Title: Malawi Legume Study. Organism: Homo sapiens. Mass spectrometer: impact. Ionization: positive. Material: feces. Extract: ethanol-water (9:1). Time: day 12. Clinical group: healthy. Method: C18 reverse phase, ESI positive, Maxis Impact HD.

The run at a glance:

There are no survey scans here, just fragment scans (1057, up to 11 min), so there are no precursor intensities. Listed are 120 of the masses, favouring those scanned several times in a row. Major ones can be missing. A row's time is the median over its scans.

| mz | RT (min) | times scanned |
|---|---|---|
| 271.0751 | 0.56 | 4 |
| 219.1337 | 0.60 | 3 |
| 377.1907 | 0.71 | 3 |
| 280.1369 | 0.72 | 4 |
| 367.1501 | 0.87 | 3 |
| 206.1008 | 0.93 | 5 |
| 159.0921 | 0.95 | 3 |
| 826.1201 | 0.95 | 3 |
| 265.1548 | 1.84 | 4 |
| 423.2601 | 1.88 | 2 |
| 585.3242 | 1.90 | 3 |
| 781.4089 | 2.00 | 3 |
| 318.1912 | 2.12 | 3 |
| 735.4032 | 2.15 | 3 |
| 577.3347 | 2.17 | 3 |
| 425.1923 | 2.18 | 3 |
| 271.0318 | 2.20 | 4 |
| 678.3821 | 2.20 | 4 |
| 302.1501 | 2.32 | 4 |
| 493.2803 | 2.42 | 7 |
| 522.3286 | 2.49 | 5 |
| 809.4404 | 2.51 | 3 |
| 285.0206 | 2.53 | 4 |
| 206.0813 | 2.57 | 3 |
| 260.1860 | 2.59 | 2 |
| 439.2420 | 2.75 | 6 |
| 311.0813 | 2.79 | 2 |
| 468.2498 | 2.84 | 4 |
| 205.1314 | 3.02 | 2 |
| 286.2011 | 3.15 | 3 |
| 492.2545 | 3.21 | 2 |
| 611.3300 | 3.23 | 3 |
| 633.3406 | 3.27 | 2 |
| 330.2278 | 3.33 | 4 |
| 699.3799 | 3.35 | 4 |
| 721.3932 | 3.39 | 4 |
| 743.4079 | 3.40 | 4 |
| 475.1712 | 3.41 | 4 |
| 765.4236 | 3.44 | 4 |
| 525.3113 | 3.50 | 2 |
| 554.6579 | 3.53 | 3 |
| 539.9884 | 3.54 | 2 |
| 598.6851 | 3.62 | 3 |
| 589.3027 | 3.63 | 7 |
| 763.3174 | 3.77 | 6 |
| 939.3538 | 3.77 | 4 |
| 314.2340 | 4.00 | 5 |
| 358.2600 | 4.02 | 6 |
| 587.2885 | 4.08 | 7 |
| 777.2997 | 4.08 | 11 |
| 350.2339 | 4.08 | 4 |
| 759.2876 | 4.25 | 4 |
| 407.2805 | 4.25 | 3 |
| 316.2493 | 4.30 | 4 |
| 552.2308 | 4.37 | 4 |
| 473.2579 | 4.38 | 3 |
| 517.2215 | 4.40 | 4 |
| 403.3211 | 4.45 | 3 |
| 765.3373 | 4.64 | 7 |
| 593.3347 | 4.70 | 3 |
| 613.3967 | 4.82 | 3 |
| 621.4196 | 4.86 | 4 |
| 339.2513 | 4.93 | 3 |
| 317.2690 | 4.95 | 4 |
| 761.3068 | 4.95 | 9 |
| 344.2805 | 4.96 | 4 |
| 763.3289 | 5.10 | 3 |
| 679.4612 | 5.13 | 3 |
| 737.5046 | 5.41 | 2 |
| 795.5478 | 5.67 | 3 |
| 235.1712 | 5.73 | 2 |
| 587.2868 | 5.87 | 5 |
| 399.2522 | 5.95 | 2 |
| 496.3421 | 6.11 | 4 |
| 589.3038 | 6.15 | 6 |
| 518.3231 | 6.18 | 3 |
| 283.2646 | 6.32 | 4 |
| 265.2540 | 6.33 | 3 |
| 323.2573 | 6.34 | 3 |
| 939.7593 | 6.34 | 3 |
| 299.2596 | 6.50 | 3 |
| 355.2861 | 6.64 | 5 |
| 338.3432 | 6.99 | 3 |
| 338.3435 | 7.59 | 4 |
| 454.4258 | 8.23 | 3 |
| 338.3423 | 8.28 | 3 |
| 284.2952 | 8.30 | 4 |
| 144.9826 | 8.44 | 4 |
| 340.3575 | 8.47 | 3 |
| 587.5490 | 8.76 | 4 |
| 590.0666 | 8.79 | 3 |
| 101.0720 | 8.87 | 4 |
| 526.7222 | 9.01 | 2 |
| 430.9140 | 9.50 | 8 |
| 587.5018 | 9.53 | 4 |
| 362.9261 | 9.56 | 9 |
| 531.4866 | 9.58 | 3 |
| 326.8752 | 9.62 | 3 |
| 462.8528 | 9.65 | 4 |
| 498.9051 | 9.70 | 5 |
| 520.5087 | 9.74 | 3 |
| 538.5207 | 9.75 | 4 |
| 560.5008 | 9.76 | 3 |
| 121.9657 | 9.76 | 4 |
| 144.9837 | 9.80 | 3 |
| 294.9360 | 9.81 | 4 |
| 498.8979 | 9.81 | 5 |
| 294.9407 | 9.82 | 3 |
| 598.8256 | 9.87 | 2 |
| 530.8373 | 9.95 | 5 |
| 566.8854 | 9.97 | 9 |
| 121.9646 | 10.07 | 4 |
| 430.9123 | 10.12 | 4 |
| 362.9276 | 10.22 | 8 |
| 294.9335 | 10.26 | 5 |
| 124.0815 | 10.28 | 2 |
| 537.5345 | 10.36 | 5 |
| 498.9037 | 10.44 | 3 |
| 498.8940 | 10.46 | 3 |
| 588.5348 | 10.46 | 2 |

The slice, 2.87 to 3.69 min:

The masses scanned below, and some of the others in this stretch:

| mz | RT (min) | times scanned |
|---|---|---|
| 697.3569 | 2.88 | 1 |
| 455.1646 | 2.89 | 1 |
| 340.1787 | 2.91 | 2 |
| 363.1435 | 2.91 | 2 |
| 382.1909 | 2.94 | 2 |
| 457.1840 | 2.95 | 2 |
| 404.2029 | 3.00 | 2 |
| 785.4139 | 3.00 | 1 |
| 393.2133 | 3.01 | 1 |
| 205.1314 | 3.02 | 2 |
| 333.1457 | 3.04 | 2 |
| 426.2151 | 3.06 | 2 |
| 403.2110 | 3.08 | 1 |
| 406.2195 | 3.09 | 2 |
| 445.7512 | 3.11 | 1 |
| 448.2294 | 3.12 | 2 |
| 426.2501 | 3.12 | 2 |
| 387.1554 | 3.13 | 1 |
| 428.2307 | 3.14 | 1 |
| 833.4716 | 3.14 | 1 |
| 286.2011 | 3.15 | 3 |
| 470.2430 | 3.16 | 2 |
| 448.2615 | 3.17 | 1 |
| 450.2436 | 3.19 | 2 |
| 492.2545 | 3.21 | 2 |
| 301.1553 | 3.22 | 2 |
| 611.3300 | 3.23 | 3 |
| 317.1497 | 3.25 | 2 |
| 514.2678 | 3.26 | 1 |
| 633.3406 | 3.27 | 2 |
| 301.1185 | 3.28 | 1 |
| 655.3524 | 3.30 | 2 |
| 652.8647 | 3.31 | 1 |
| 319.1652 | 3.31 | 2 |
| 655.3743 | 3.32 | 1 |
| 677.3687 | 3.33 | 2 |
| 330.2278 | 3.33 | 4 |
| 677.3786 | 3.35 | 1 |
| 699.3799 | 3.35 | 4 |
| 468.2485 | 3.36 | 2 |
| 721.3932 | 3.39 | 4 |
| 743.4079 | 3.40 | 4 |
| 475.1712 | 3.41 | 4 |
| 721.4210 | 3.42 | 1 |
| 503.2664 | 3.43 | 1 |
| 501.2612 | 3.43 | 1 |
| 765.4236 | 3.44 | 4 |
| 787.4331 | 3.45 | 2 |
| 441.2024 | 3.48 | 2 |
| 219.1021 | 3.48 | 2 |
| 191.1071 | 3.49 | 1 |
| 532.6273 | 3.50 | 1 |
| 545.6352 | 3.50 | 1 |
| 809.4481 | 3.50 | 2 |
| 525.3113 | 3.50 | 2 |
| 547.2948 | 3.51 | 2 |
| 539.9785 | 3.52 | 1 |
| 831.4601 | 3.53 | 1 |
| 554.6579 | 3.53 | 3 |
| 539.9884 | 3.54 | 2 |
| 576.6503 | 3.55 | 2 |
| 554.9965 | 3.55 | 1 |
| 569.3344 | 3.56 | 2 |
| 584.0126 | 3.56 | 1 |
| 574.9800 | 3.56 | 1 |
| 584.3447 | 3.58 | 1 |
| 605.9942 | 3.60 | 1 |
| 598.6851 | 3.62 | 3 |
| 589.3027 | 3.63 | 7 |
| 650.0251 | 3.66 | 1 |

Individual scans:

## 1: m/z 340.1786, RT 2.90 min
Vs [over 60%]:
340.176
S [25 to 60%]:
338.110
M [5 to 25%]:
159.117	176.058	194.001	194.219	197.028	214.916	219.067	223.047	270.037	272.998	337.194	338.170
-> Small ions: 159.117 C12H15+. Formula: undetermined. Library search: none.

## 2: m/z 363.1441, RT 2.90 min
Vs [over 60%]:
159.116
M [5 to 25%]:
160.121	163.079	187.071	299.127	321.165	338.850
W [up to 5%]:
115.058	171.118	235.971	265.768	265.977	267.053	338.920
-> Best ion formula, uncertain: C19H23O7+.
Annotated peaks: 299.127 = C18H19O4+ (CH2O2 + H2O lost); 171.118 = C13H15+; 159.116 = C12H15+

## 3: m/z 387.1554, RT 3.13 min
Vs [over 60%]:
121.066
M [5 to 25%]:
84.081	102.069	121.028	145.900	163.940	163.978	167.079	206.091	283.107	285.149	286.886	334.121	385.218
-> Small ions: 121.066 C8H9O+, 84.081 C5H10N+. Formula: undetermined. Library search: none.

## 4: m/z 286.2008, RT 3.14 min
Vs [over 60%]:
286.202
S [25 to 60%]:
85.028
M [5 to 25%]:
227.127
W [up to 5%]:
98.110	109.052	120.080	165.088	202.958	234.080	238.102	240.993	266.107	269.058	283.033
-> Composition C15H28NO4+; not identified further. Class: Fatty Acyls.
Annotated peaks: 286.202 = C15H28NO4+ (precursor); 227.127 = C12H19O4+ (C3H9N lost); 120.080 = C8H10N+; 85.028 = C4H5O2+

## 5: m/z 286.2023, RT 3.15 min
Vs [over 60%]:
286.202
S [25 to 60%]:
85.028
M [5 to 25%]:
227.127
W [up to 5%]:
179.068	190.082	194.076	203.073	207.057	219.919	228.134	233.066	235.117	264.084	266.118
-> Composition C15H28NO4+; not identified further. Class: Fatty Acyls.
Annotated peaks: 286.202 = C15H28NO4+ (precursor); 227.127 = C12H19O4+ (C3H9N lost); 85.028 = C4H5O2+

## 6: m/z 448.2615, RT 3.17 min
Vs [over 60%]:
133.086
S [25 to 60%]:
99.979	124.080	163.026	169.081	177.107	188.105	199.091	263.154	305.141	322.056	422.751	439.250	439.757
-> Formula: undetermined. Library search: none.

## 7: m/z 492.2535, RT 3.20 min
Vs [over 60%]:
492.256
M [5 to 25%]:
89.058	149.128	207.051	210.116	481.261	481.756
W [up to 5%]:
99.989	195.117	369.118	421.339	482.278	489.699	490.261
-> Small ions: 149.128 C6H17N2O2+. Formula: undetermined. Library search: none.

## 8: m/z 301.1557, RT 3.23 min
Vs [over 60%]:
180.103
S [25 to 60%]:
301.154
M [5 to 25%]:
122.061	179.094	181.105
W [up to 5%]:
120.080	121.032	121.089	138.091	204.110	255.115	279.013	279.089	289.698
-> Composition C17H21N2O3+; not identified further.
Annotated peaks: 301.154 = C17H21N2O3+ (precursor); 180.103 = C10H14NO2+; 138.091 = C8H12NO+; 122.061 = C7H8NO+

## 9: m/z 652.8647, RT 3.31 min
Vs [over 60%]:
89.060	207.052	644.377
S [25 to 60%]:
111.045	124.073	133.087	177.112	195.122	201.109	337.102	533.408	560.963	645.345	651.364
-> Small ions: 111.045 C6H7O2+, 89.060 C4H9O2+. Formula: undetermined. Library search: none.

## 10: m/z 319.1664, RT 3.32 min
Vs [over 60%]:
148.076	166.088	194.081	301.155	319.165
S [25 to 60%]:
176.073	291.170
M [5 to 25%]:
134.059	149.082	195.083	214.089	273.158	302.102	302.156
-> Likely formula C17H22N2O4 ([M+H]+, ion C17H23N2O4+).
Annotated peaks: 319.165 = C17H23N2O4+ (precursor); 301.155 = C17H21N2O3+ (H2O lost); 291.170 = C16H23N2O3+ (CO lost); 273.158 = C16H21N2O2+ (CH2O2 lost); 194.081 = C10H12NO3+; 148.076 = C9H10NO+; 134.059 = C8H8NO+

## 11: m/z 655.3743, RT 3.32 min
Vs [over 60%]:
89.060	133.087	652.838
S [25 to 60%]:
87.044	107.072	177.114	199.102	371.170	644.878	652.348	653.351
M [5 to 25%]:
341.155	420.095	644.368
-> Small ions: 89.060 C4H9O2+, 87.044 C4H7O2+. Formula: undetermined. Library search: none.

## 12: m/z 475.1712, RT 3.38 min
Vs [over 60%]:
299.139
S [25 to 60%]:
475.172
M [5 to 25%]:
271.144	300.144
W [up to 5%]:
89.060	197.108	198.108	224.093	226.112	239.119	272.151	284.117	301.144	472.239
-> Losses from the precursor: C6H8O6 to 299.139. Formula: undetermined. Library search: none.

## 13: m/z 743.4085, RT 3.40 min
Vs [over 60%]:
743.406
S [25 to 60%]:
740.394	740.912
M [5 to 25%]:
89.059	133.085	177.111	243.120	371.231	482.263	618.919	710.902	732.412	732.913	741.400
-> Small ions: 89.059 C4H9O2+. Formula: undetermined. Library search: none.

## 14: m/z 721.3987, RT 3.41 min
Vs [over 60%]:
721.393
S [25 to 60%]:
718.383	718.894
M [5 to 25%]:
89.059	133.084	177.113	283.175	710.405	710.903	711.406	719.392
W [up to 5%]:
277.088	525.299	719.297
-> Small ions: 89.059 C4H9O2+. Formula: undetermined. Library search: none.

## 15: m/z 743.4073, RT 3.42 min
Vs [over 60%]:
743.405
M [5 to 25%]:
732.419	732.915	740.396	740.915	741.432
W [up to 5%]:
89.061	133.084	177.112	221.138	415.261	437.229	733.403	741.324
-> Small ions: 89.061 C4H9O2+. Formula: undetermined. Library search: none.

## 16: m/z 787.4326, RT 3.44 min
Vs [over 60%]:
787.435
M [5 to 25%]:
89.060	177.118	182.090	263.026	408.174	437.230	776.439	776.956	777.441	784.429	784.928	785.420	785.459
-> Small ions: 89.060 C4H9O2+. Formula: undetermined. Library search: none.

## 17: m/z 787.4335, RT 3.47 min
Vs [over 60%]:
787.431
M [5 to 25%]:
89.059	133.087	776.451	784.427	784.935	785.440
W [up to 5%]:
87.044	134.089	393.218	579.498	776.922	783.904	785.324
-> Small ions: 89.059 C4H9O2+, 87.044 C4H7O2+. Formula: undetermined. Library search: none.

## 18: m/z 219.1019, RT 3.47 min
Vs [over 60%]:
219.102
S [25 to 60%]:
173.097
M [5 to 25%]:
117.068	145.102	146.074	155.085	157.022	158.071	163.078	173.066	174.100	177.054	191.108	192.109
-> Composition C13H15O3+; not identified further.
Annotated peaks: 219.102 = C13H15O3+ (precursor); 191.108 = C12H15O2+ (CO lost); 177.054 = C10H9O3+ (C3H6 lost); 173.097 = C12H13O+ (CH2O2 lost); 155.085 = C12H11+ (CH2O2 + H2O lost); 145.102 = C11H13+ (C2H2O3 lost)
Ranked candidates for C13H16O4 [M+H-H2O]+: Ibuprofen carboxy acid, CC(Cc1ccc(C(C)C(=O)O)cc1)C(=O)O: 0.10; other: 0.90

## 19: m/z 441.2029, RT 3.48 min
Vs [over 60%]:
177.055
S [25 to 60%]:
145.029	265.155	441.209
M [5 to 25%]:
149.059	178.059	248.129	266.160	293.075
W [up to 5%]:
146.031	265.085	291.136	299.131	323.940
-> [M+H]+ of C24H28N2O6. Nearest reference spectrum Diferuloyl putrescine, COc1cc(C=CC(=O)NCCCCNC(=O)C=Cc2ccc(O)c(OC)c2)ccc1O; the fit is partial, so an isomer is as likely. Belongs to Benzenoids / Phenols.
Annotated peaks: 265.155 = C14H21N2O3+; 248.129 = C14H18NO3+; 177.055 = C10H9O3+; 149.059 = C9H9O2+; 145.029 = C9H5O2+

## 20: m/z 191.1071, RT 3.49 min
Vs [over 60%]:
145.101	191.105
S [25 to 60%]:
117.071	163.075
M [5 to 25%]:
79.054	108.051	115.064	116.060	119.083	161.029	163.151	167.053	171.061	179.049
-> Best ion formula, uncertain: C12H15O2+. May be an in-source fragment.
Annotated peaks: 191.105 = C12H15O2+ (precursor); 163.075 = C10H11O2+ (C2H4 lost); 145.101 = C11H13+ (CH2O2 lost); 117.071 = C9H9+ (C3H6O2 lost); 79.054 = C6H7+

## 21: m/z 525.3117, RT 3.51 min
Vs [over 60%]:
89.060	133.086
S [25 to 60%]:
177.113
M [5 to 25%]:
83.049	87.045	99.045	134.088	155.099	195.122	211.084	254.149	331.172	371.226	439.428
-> Small ions: 89.060 C4H9O2+, 87.045 C4H7O2+. Formula: undetermined. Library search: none.

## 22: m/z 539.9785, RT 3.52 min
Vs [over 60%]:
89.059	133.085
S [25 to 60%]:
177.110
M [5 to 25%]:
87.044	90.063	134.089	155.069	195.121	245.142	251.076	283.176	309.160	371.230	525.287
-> Small ions: 89.059 C4H9O2+, 87.044 C4H7O2+. Formula: undetermined. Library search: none.

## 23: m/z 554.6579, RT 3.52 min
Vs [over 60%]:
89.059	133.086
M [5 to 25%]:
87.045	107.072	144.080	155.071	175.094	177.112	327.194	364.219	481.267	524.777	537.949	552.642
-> Small ions: 89.059 C4H9O2+, 87.045 C4H7O2+. Formula: undetermined. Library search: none.

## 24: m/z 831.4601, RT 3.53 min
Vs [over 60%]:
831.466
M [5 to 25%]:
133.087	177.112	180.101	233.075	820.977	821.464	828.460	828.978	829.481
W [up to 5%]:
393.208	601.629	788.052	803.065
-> Formula: undetermined. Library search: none.

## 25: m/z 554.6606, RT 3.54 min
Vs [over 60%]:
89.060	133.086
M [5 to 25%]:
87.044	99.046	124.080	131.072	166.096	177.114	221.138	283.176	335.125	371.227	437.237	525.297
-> Small ions: 89.060 C4H9O2+, 87.044 C4H7O2+. Formula: undetermined. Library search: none.

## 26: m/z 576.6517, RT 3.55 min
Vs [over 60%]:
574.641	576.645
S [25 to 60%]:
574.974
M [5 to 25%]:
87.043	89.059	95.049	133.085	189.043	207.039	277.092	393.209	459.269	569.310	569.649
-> Small ions: 89.059 C4H9O2+, 87.043 C4H7O2+. Formula: undetermined. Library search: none.

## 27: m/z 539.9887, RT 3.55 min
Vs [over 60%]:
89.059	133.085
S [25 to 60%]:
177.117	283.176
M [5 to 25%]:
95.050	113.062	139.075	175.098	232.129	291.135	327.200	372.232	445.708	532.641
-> Small ions: 95.050 C6H7O+, 89.059 C4H9O2+. Formula: undetermined. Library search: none.

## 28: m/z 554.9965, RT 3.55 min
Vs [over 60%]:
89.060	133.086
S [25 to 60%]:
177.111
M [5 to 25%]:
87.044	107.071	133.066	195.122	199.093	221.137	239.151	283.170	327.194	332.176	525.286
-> Small ions: 89.060 C4H9O2+, 87.044 C4H7O2+. Formula: undetermined. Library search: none.

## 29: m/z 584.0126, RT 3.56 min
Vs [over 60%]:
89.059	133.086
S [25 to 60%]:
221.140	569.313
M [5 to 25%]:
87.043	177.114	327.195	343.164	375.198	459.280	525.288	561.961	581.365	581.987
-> Small ions: 89.059 C4H9O2+, 87.043 C4H7O2+. Formula: undetermined. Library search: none.

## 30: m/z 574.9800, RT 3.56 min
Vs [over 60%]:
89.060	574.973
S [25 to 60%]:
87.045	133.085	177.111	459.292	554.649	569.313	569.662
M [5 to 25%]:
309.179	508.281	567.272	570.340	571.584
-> Small ions: 89.060 C4H9O2+, 87.045 C4H7O2+. Formula: undetermined. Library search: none.

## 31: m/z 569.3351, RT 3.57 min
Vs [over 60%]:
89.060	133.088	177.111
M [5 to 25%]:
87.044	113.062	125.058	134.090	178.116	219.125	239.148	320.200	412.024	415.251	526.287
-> Small ions: 89.060 C4H9O2+, 87.044 C4H7O2+. Formula: undetermined. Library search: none.

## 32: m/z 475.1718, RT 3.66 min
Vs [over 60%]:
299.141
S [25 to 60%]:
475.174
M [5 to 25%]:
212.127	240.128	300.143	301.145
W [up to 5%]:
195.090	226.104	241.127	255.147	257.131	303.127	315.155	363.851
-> Losses from the precursor: C6H8O6 to 299.141. Formula candidates: C23H27N2O9+, score 0.11. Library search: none.

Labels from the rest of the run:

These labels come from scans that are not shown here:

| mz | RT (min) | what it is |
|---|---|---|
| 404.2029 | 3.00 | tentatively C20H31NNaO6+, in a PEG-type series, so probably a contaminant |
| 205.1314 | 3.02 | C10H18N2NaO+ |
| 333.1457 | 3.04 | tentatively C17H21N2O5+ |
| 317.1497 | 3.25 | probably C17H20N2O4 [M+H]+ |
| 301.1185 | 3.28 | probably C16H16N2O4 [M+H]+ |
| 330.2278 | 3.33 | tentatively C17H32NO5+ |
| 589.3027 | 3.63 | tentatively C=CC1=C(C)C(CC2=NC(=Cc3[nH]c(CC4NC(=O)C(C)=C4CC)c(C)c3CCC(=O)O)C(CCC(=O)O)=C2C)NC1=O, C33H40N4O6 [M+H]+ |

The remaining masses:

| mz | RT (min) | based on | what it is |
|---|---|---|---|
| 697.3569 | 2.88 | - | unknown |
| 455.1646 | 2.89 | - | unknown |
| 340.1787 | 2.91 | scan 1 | unknown |
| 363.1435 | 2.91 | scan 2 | tentatively C19H23O7+ |
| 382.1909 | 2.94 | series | probably an ethoxylated polymer, in a series 44.026 Da apart in neutral mass |
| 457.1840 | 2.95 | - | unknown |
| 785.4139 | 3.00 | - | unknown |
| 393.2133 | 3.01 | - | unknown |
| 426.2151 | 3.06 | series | probably an ethoxylated polymer, in a series 44.026 Da apart in neutral mass |
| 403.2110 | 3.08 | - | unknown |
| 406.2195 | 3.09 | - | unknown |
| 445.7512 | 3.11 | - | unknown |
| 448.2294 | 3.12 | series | probably an ethoxylated polymer, in a series 44.026 Da apart in neutral mass |
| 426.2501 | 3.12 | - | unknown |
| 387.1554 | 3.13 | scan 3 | unknown |
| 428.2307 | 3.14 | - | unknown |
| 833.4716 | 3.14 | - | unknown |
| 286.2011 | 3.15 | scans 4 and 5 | C15H28NO4+ |
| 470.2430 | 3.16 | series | probably an ethoxylated polymer, in a series 44.026 Da apart in neutral mass |
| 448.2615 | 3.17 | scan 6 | unknown |
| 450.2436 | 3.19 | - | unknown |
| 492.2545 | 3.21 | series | probably an ethoxylated polymer, in a series 44.026 Da apart in neutral mass |
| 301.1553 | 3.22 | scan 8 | C17H21N2O3+ |
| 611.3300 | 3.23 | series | probably an ethoxylated polymer, in a series 44.026 Da apart in neutral mass |
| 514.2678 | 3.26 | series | probably an ethoxylated polymer, in a series 44.026 Da apart in neutral mass |
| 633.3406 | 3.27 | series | probably an ethoxylated polymer, in a series 44.026 Da apart in neutral mass |
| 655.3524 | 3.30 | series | probably an ethoxylated polymer, in a series 44.026 Da apart in neutral mass |
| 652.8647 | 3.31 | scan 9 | unknown |
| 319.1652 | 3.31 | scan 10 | probably C17H22N2O4 [M+H]+ |
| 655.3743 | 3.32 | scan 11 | unknown |
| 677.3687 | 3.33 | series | probably an ethoxylated polymer, in a series 44.026 Da apart in neutral mass |
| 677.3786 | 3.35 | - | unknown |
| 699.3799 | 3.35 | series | probably an ethoxylated polymer, in a series 44.026 Da apart in neutral mass |
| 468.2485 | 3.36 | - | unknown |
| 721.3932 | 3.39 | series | probably an ethoxylated polymer, in a series 44.026 Da apart in neutral mass |
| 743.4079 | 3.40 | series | probably an ethoxylated polymer, in a series 44.026 Da apart in neutral mass |
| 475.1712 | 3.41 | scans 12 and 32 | unknown |
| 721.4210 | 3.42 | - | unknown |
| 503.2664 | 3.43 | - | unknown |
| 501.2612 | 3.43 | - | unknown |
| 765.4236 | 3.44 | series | probably an ethoxylated polymer, in a series 44.026 Da apart in neutral mass |
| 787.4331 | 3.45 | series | probably an ethoxylated polymer, in a series 44.026 Da apart in neutral mass |
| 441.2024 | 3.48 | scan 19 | tentatively Diferuloyl putrescine or an isomer, C24H28N2O6 [M+H]+ |
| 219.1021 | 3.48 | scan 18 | C13H15O3+ |
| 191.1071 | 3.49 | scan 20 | tentatively C12H15O2+ |
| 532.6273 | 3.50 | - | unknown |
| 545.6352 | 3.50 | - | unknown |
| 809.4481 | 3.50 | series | probably an ethoxylated polymer, in a series 44.026 Da apart in neutral mass |
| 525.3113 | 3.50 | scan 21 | unknown |
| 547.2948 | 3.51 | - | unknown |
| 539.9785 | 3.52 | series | probably an ethoxylated polymer, in a series 44.026 Da apart in neutral mass |
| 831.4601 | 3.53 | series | probably an ethoxylated polymer, in a series 44.026 Da apart in neutral mass |
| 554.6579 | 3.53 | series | probably an ethoxylated polymer, in a series 44.026 Da apart in neutral mass |
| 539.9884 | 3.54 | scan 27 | unknown |
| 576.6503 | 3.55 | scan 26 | unknown |
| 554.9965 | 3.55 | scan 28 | unknown |
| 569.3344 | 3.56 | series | probably an ethoxylated polymer, in a series 44.026 Da apart in neutral mass |
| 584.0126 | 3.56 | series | probably an ethoxylated polymer, in a series 44.026 Da apart in neutral mass |
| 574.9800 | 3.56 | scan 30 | unknown |
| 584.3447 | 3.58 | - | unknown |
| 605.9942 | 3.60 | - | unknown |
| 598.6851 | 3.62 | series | probably an ethoxylated polymer, in a series 44.026 Da apart in neutral mass |
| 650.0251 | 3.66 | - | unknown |